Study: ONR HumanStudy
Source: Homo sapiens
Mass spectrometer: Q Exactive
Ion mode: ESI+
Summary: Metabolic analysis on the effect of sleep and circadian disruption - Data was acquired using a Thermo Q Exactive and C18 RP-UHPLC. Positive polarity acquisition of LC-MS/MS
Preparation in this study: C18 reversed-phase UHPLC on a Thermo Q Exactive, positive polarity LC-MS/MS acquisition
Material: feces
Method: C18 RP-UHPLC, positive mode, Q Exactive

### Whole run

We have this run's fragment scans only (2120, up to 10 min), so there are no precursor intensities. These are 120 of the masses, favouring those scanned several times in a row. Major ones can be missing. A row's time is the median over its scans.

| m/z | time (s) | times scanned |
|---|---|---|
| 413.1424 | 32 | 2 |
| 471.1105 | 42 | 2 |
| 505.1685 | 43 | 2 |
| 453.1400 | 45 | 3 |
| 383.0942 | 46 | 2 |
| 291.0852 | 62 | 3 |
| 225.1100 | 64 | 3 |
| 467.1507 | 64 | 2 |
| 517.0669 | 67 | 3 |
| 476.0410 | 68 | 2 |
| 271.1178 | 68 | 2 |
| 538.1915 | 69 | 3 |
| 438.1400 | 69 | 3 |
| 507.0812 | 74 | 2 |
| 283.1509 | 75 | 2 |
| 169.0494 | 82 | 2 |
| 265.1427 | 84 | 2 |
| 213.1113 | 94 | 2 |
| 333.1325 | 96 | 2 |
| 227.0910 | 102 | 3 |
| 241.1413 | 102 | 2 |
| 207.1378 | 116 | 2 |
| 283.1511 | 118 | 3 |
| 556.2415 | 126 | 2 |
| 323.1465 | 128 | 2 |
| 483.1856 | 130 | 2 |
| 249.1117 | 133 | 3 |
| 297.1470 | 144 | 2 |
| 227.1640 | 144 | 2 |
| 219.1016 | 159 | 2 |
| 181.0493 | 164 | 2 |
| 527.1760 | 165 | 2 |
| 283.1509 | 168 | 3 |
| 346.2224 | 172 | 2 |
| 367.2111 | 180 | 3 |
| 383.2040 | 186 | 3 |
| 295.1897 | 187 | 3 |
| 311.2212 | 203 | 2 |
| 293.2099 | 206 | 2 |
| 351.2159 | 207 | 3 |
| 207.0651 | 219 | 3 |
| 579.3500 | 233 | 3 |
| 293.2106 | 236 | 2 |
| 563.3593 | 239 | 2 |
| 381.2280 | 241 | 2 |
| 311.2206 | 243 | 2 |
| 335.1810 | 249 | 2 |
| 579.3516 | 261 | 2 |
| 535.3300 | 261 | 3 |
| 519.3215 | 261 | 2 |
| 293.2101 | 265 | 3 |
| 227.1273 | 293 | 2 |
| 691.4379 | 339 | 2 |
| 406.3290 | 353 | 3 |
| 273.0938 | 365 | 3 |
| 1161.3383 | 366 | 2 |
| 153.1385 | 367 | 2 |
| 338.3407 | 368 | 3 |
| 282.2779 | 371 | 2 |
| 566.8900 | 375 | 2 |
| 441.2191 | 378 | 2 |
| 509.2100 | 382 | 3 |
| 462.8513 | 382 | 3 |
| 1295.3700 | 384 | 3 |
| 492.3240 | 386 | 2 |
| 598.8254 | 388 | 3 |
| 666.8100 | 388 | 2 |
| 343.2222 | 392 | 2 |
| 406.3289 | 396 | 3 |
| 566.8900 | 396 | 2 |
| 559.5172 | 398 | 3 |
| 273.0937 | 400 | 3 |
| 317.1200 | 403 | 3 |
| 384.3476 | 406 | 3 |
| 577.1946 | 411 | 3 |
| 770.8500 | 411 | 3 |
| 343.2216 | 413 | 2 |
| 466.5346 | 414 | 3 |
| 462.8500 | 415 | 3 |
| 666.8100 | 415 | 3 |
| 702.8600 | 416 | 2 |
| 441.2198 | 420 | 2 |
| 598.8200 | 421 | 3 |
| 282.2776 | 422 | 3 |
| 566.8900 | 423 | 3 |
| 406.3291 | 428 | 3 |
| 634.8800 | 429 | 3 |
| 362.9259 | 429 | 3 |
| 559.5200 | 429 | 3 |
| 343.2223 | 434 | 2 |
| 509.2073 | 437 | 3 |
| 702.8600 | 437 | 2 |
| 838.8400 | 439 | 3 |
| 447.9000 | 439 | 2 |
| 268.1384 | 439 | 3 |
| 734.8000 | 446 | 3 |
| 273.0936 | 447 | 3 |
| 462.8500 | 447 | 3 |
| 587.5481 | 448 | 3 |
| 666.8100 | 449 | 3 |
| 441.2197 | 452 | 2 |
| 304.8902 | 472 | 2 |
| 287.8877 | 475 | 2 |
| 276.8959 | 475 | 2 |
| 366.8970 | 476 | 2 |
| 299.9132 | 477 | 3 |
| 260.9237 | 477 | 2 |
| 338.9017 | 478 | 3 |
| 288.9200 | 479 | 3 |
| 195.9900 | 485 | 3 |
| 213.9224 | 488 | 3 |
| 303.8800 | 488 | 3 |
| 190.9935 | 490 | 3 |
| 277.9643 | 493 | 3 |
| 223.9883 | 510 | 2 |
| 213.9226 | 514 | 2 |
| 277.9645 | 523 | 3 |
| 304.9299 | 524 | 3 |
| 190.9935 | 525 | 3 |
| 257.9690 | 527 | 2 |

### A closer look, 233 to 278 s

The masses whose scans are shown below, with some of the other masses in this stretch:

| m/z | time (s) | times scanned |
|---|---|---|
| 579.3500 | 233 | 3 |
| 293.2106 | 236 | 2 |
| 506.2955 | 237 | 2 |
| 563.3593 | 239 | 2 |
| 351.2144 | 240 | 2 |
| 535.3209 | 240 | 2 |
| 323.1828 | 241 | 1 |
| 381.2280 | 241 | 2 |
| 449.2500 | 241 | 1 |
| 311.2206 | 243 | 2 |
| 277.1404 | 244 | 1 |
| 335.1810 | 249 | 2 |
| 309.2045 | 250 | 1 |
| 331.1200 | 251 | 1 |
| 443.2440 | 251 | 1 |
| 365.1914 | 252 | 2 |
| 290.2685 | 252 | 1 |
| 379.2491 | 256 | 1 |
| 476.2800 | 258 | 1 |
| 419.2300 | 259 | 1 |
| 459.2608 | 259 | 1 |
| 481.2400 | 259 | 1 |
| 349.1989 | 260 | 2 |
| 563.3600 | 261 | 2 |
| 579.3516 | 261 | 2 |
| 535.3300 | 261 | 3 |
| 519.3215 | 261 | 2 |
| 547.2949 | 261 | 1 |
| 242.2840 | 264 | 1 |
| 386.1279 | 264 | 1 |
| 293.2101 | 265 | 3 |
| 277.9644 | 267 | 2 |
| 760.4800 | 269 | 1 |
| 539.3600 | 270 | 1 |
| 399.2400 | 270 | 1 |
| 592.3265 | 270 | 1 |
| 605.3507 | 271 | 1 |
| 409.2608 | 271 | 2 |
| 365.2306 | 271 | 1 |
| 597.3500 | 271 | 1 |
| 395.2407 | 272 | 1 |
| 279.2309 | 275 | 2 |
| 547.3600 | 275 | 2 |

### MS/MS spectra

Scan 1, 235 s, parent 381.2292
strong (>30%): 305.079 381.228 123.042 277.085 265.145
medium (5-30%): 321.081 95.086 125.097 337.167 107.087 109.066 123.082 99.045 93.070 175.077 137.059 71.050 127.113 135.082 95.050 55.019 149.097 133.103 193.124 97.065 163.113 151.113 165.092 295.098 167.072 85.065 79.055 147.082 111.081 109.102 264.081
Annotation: Best ion formula, uncertain: C21H33O6+.

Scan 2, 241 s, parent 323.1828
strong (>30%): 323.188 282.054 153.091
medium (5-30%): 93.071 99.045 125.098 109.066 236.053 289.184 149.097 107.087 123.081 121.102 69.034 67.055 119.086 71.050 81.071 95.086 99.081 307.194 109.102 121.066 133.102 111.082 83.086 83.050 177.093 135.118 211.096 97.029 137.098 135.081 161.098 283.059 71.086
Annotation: Best ion formula, uncertain: C18H27O5+. A better scan would help confirm this. (p = 0.65).
Peaks: 323.188: C18H27O5+ (precursor); 211.096: C11H15O4+; 153.091: C9H13O2+; 135.081: C9H11O+; 133.102: C10H13+; 123.081: C8H11O+; 121.102: C9H13+; 121.066: C8H9O+; 119.086: C9H11+; 111.082: C7H11O+; 109.102: C8H13+; 109.066: C7H9O+; 107.087: C8H11+; 99.081: C6H11O+; 99.045: C5H7O2+; 97.029: C5H5O2+; 95.086: C7H11+; 93.071: C7H9+; 83.086: C6H11+; 83.050: C5H7O+; 81.071: C6H9+; 71.086: C5H11+; 71.050: C4H7O+; 69.034: C4H5O+; 67.055: C5H7+

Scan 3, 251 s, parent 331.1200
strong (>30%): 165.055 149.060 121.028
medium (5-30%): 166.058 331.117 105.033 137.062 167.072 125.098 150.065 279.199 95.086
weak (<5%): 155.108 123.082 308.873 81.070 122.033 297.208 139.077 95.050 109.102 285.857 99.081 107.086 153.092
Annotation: C18H19O6+; most likely C18H18O6 as [M+H]+. No structure assigned. (p = 0.95). Class: Benzene and substituted derivatives.
Ranked candidates for C18H18O6 [M+H]+: O=C(OCCOCCOC(=O)c1ccc(O)cc1)c1ccccc1 (in silico), p=0.15; O=C(OCCOCCOC(=O)c1ccccc1O)c1ccccc1 (in silico), p=0.03; none of these, p=0.82
Peaks: 331.117: C18H19O6+ (precursor); 165.055: C9H9O3+; 149.060: C9H9O2+; 123.082: C8H11O+; 121.028: C7H5O2+; 105.033: C7H5O+; 95.086: C7H11+; 81.070: C6H9+

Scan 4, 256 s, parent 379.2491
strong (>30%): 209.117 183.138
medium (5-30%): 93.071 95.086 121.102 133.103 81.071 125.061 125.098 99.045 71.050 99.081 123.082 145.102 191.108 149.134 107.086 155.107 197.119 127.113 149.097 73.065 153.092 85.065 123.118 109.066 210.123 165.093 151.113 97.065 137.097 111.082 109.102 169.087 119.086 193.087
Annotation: The ion is C22H35O5+. (p = 1.00).
Peaks: 209.117: C12H17O3+; 193.087: C11H13O3+; 191.108: C12H15O2+; 183.138: C11H19O2+; 169.087: C9H13O3+; 155.107: C9H15O2+; 153.092: C9H13O2+; 151.113: C10H15O+; 149.097: C10H13O+; 145.102: C11H13+; 127.113: C8H15O+; 123.118: C9H15+; 121.102: C9H13+; 119.086: C9H11+; 111.082: C7H11O+; 109.102: C8H13+; 109.066: C7H9O+; 107.086: C8H11+; 99.081: C6H11O+; 99.045: C5H7O2+; 97.065: C6H9O+; 95.086: C7H11+; 93.071: C7H9+; 85.065: C5H9O+; 81.071: C6H9+; 73.065: C4H9O+; 71.050: C4H7O+

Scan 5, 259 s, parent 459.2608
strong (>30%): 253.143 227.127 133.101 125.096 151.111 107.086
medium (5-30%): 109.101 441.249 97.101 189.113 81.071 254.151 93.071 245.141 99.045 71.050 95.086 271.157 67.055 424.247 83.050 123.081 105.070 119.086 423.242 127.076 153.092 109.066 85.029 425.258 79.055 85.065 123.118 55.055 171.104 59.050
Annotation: The ion is C23H39O9+. (p = 0.96).
Peaks: 441.249: C23H37O8+ loss of H2O; 253.143: C14H21O4+; 227.127: C12H19O4+; 189.113: C9H17O4+; 153.092: C9H13O2+; 151.111: C10H15O+; 133.101: C10H13+; 127.076: C7H11O2+; 125.096: C8H13O+; 123.118: C9H15+; 123.081: C8H11O+; 119.086: C9H11+; 109.101: C8H13+; 109.066: C7H9O+; 107.086: C8H11+; 105.070: C8H9+; 99.045: C5H7O2+; 97.101: C7H13+; 95.086: C7H11+; 93.071: C7H9+; 85.065: C5H9O+; 85.029: C4H5O2+; 83.050: C5H7O+; 81.071: C6H9+; 79.055: C6H7+; 71.050: C4H7O+; 67.055: C5H7+; 59.050: C3H7O+; 55.055: C4H7+

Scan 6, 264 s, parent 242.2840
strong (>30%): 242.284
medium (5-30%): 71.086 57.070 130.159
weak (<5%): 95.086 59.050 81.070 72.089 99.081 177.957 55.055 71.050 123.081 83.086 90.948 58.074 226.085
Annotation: The ion is C16H36N+. (p = 1.00). Class: Organonitrogen compounds.
Peaks: 242.284: C16H36N+ (precursor); 130.159: C8H20N+; 71.086: C5H11+; 57.070: C4H9+

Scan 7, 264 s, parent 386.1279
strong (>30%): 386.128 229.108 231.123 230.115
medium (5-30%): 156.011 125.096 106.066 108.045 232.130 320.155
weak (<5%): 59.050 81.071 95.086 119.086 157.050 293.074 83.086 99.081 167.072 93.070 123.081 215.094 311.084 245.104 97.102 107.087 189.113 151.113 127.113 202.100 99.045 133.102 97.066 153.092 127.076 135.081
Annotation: C18H20N5O3S+; most likely C18H19N5O3S as [M+H]+. No structure assigned. (p = 0.92).
Peaks: 386.128: C18H20N5O3S+ (precursor); 293.074: C17H13N2OS+ loss of CH7N3O2; 231.123: C12H15N4O+; 229.108: C12H13N4O+; 157.050: C8H5N4+; 156.011: C6H6NO2S+; 125.096: C8H13O+; 119.086: C9H11+; 108.045: C6H6NO+; 106.066: C7H8N+; 99.081: C6H11O+; 95.086: C7H11+; 83.086: C6H11+; 81.071: C6H9+; 59.050: C3H7O+

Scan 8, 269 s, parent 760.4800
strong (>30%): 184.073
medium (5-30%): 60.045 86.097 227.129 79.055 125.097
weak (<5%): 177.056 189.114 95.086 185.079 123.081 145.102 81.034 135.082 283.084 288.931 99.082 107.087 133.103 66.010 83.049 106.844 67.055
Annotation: Small ions: 125.097 C8H13O+, 86.097 C5H12N+, 79.055 C6H7+, 60.045 C2H6NO+. No formula scored well. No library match.

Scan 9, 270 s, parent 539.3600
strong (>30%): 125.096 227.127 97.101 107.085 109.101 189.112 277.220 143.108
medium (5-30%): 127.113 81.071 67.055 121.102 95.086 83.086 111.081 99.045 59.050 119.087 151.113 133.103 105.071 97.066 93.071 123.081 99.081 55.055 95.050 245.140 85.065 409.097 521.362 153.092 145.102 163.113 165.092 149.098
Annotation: Best ion formula, uncertain: C30H51O8+. (p = 0.88).
Peaks: 245.140: C12H21O5+; 227.127: C12H19O4+; 189.112: C9H17O4+; 165.092: C10H13O2+; 163.113: C11H15O+; 145.102: C11H13+; 125.096: C8H13O+; 123.081: C8H11O+; 121.102: C9H13+; 111.081: C7H11O+; 109.101: C8H13+; 107.085: C8H11+; 105.071: C8H9+; 99.081: C6H11O+; 99.045: C5H7O2+; 97.101: C7H13+; 97.066: C6H9O+; 95.086: C7H11+; 95.050: C6H7O+; 93.071: C7H9+; 85.065: C5H9O+; 83.086: C6H11+; 81.071: C6H9+; 67.055: C5H7+; 59.050: C3H7O+; 55.055: C4H7+

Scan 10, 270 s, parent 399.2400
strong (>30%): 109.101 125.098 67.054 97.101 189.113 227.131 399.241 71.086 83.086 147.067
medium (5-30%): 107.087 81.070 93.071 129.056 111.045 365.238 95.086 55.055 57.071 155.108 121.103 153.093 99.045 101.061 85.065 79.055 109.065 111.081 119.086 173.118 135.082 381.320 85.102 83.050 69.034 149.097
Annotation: C21H35O7+; most likely C21H34O7 as [M+H]+. No structure assigned. (p = 0.84).
Peaks: 399.241: C21H35O7+ (precursor); 189.113: C9H17O4+; 173.118: C9H17O3+; 149.097: C10H13O+; 135.082: C9H11O+; 129.056: C6H9O3+; 121.103: C9H13+; 119.086: C9H11+; 111.081: C7H11O+; 111.045: C6H7O2+; 109.101: C8H13+; 109.065: C7H9O+; 107.087: C8H11+; 101.061: C5H9O2+; 99.045: C5H7O2+; 97.101: C7H13+; 95.086: C7H11+; 93.071: C7H9+; 85.102: C6H13+; 85.065: C5H9O+; 83.086: C6H11+; 83.050: C5H7O+; 81.070: C6H9+; 79.055: C6H7+; 71.086: C5H11+; 69.034: C4H5O+; 67.054: C5H7+; 57.071: C4H9+; 55.055: C4H7+

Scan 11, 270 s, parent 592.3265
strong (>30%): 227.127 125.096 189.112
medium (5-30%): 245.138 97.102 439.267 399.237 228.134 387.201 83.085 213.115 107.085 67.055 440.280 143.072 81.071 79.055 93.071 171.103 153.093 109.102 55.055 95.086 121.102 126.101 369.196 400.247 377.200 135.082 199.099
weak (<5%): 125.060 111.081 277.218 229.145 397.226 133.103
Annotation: Best ion formula, uncertain: C28H50NO12+.
Peaks: 440.280: C27H38NO4+; 439.267: C24H39O7+; 399.237: C21H35O7+; 387.201: C19H31O8+; 277.218: C18H29O2+; 245.138: C12H21O5+; 229.145: C12H21O4+; 227.127: C12H19O4+; 189.112: C9H17O4+; 125.096: C8H13O+; 125.060: C7H9O2+; 121.102: C9H13+; 111.081: C7H11O+; 109.102: C8H13+; 107.085: C8H11+; 97.102: C7H13+; 95.086: C7H11+; 93.071: C7H9+; 83.085: C6H11+; 81.071: C6H9+; 79.055: C6H7+; 67.055: C5H7+; 55.055: C4H7+

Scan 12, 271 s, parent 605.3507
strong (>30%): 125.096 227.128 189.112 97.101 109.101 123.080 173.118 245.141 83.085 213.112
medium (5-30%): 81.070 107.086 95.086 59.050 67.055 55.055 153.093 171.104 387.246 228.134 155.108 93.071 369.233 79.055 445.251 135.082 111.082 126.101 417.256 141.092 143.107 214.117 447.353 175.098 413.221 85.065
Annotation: Best ion formula, uncertain: C30H53O12+. A better scan would help confirm this. (p = 0.65).
Peaks: 227.128: C12H19O4+; 213.112: C11H17O4+; 189.112: C9H17O4+; 173.118: C9H17O3+; 143.107: C8H15O2+; 125.096: C8H13O+; 123.080: C8H11O+; 111.082: C7H11O+; 109.101: C8H13+; 107.086: C8H11+; 97.101: C7H13+; 95.086: C7H11+; 93.071: C7H9+; 85.065: C5H9O+; 83.085: C6H11+; 81.070: C6H9+; 79.055: C6H7+; 67.055: C5H7+; 59.050: C3H7O+; 55.055: C4H7+

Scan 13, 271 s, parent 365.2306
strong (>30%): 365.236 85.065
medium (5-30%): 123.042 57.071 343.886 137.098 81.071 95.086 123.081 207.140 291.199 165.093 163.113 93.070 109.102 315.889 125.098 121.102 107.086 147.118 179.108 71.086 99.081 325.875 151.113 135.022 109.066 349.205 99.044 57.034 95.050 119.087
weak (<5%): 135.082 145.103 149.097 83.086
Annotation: Small ions: 163.113 C11H15O+, 151.113 C10H15O+, 149.097 C10H13O+, 147.118 C11H15+, 121.102 C9H13+, 119.087 C9H11+, 109.102 C8H13+, 109.066 C7H9O+, 107.086 C8H11+, 95.086 C7H11+, 93.070 C7H9+, 83.086 C6H11+, 81.071 C6H9+, 71.086 C5H11+, 57.071 C4H9+, 57.034 C3H5O+. No formula scored well. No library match.

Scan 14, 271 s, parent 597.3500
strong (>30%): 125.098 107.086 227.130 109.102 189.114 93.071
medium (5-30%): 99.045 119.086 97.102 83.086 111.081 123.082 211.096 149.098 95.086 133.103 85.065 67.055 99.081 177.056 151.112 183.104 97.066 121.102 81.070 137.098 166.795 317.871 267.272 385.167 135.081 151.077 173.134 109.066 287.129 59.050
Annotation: Small ions: 135.081 C9H11O+, 123.082 C8H11O+, 121.102 C9H13+, 119.086 C9H11+, 109.102 C8H13+, 109.066 C7H9O+, 107.086 C8H11+, 97.102 C7H13+, 97.066 C6H9O+, 95.086 C7H11+, 93.071 C7H9+, 83.086 C6H11+, 81.070 C6H9+, 67.055 C5H7+, 59.050 C3H7O+. No formula scored well. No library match.

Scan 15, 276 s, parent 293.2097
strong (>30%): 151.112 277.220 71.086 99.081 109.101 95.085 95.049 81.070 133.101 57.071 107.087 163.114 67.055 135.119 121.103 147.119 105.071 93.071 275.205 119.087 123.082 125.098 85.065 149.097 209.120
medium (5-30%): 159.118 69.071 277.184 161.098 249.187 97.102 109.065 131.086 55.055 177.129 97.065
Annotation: Small ions: 133.101 C10H13+, 131.086 C10H11+, 109.101 C8H13+, 107.087 C8H11+, 105.071 C8H9+, 99.081 C6H11O+, 97.102 C7H13+, 95.085 C7H11+, 93.071 C7H9+, 81.070 C6H9+, 71.086 C5H11+, 69.071 C5H9+, 67.055 C5H7+, 57.071 C4H9+, 55.055 C4H7+. No formula scored well. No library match.

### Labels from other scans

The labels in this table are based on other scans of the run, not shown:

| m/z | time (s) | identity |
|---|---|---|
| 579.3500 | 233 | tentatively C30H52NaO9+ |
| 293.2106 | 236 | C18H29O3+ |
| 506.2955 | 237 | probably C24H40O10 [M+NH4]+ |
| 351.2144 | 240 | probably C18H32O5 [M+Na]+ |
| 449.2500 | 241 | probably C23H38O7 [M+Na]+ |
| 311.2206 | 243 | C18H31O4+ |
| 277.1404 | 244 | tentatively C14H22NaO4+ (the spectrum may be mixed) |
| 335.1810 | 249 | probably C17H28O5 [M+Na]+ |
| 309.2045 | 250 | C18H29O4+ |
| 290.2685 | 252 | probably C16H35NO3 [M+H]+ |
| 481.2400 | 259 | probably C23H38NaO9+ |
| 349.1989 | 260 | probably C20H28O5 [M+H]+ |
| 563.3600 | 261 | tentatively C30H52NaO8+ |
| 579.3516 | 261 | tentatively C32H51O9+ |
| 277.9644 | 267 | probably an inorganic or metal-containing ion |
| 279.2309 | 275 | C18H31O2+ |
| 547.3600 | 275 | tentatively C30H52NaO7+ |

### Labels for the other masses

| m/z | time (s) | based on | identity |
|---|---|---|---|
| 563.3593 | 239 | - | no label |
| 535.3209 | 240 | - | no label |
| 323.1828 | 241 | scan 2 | tentatively C18H27O5+ |
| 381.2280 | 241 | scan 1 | tentatively C21H33O6+ |
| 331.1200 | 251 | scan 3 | probably C18H18O6 [M+H]+ |
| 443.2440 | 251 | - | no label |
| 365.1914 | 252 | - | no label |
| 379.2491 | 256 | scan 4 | C22H35O5+ |
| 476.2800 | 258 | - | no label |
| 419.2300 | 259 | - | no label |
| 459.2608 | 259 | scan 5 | C23H39O9+ |
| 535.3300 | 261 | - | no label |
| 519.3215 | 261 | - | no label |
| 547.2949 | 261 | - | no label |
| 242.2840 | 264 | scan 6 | C16H36N+ |
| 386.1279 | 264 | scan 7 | probably C18H19N5O3S [M+H]+ |
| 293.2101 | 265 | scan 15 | no label |
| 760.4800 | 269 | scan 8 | no label |
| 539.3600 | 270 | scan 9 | tentatively C30H51O8+ |
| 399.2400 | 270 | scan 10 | probably C21H34O7 [M+H]+ |
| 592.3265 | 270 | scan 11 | tentatively C28H50NO12+ |
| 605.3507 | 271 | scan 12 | tentatively C30H53O12+ |
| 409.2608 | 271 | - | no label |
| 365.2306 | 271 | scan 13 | no label |
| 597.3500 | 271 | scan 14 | no label |
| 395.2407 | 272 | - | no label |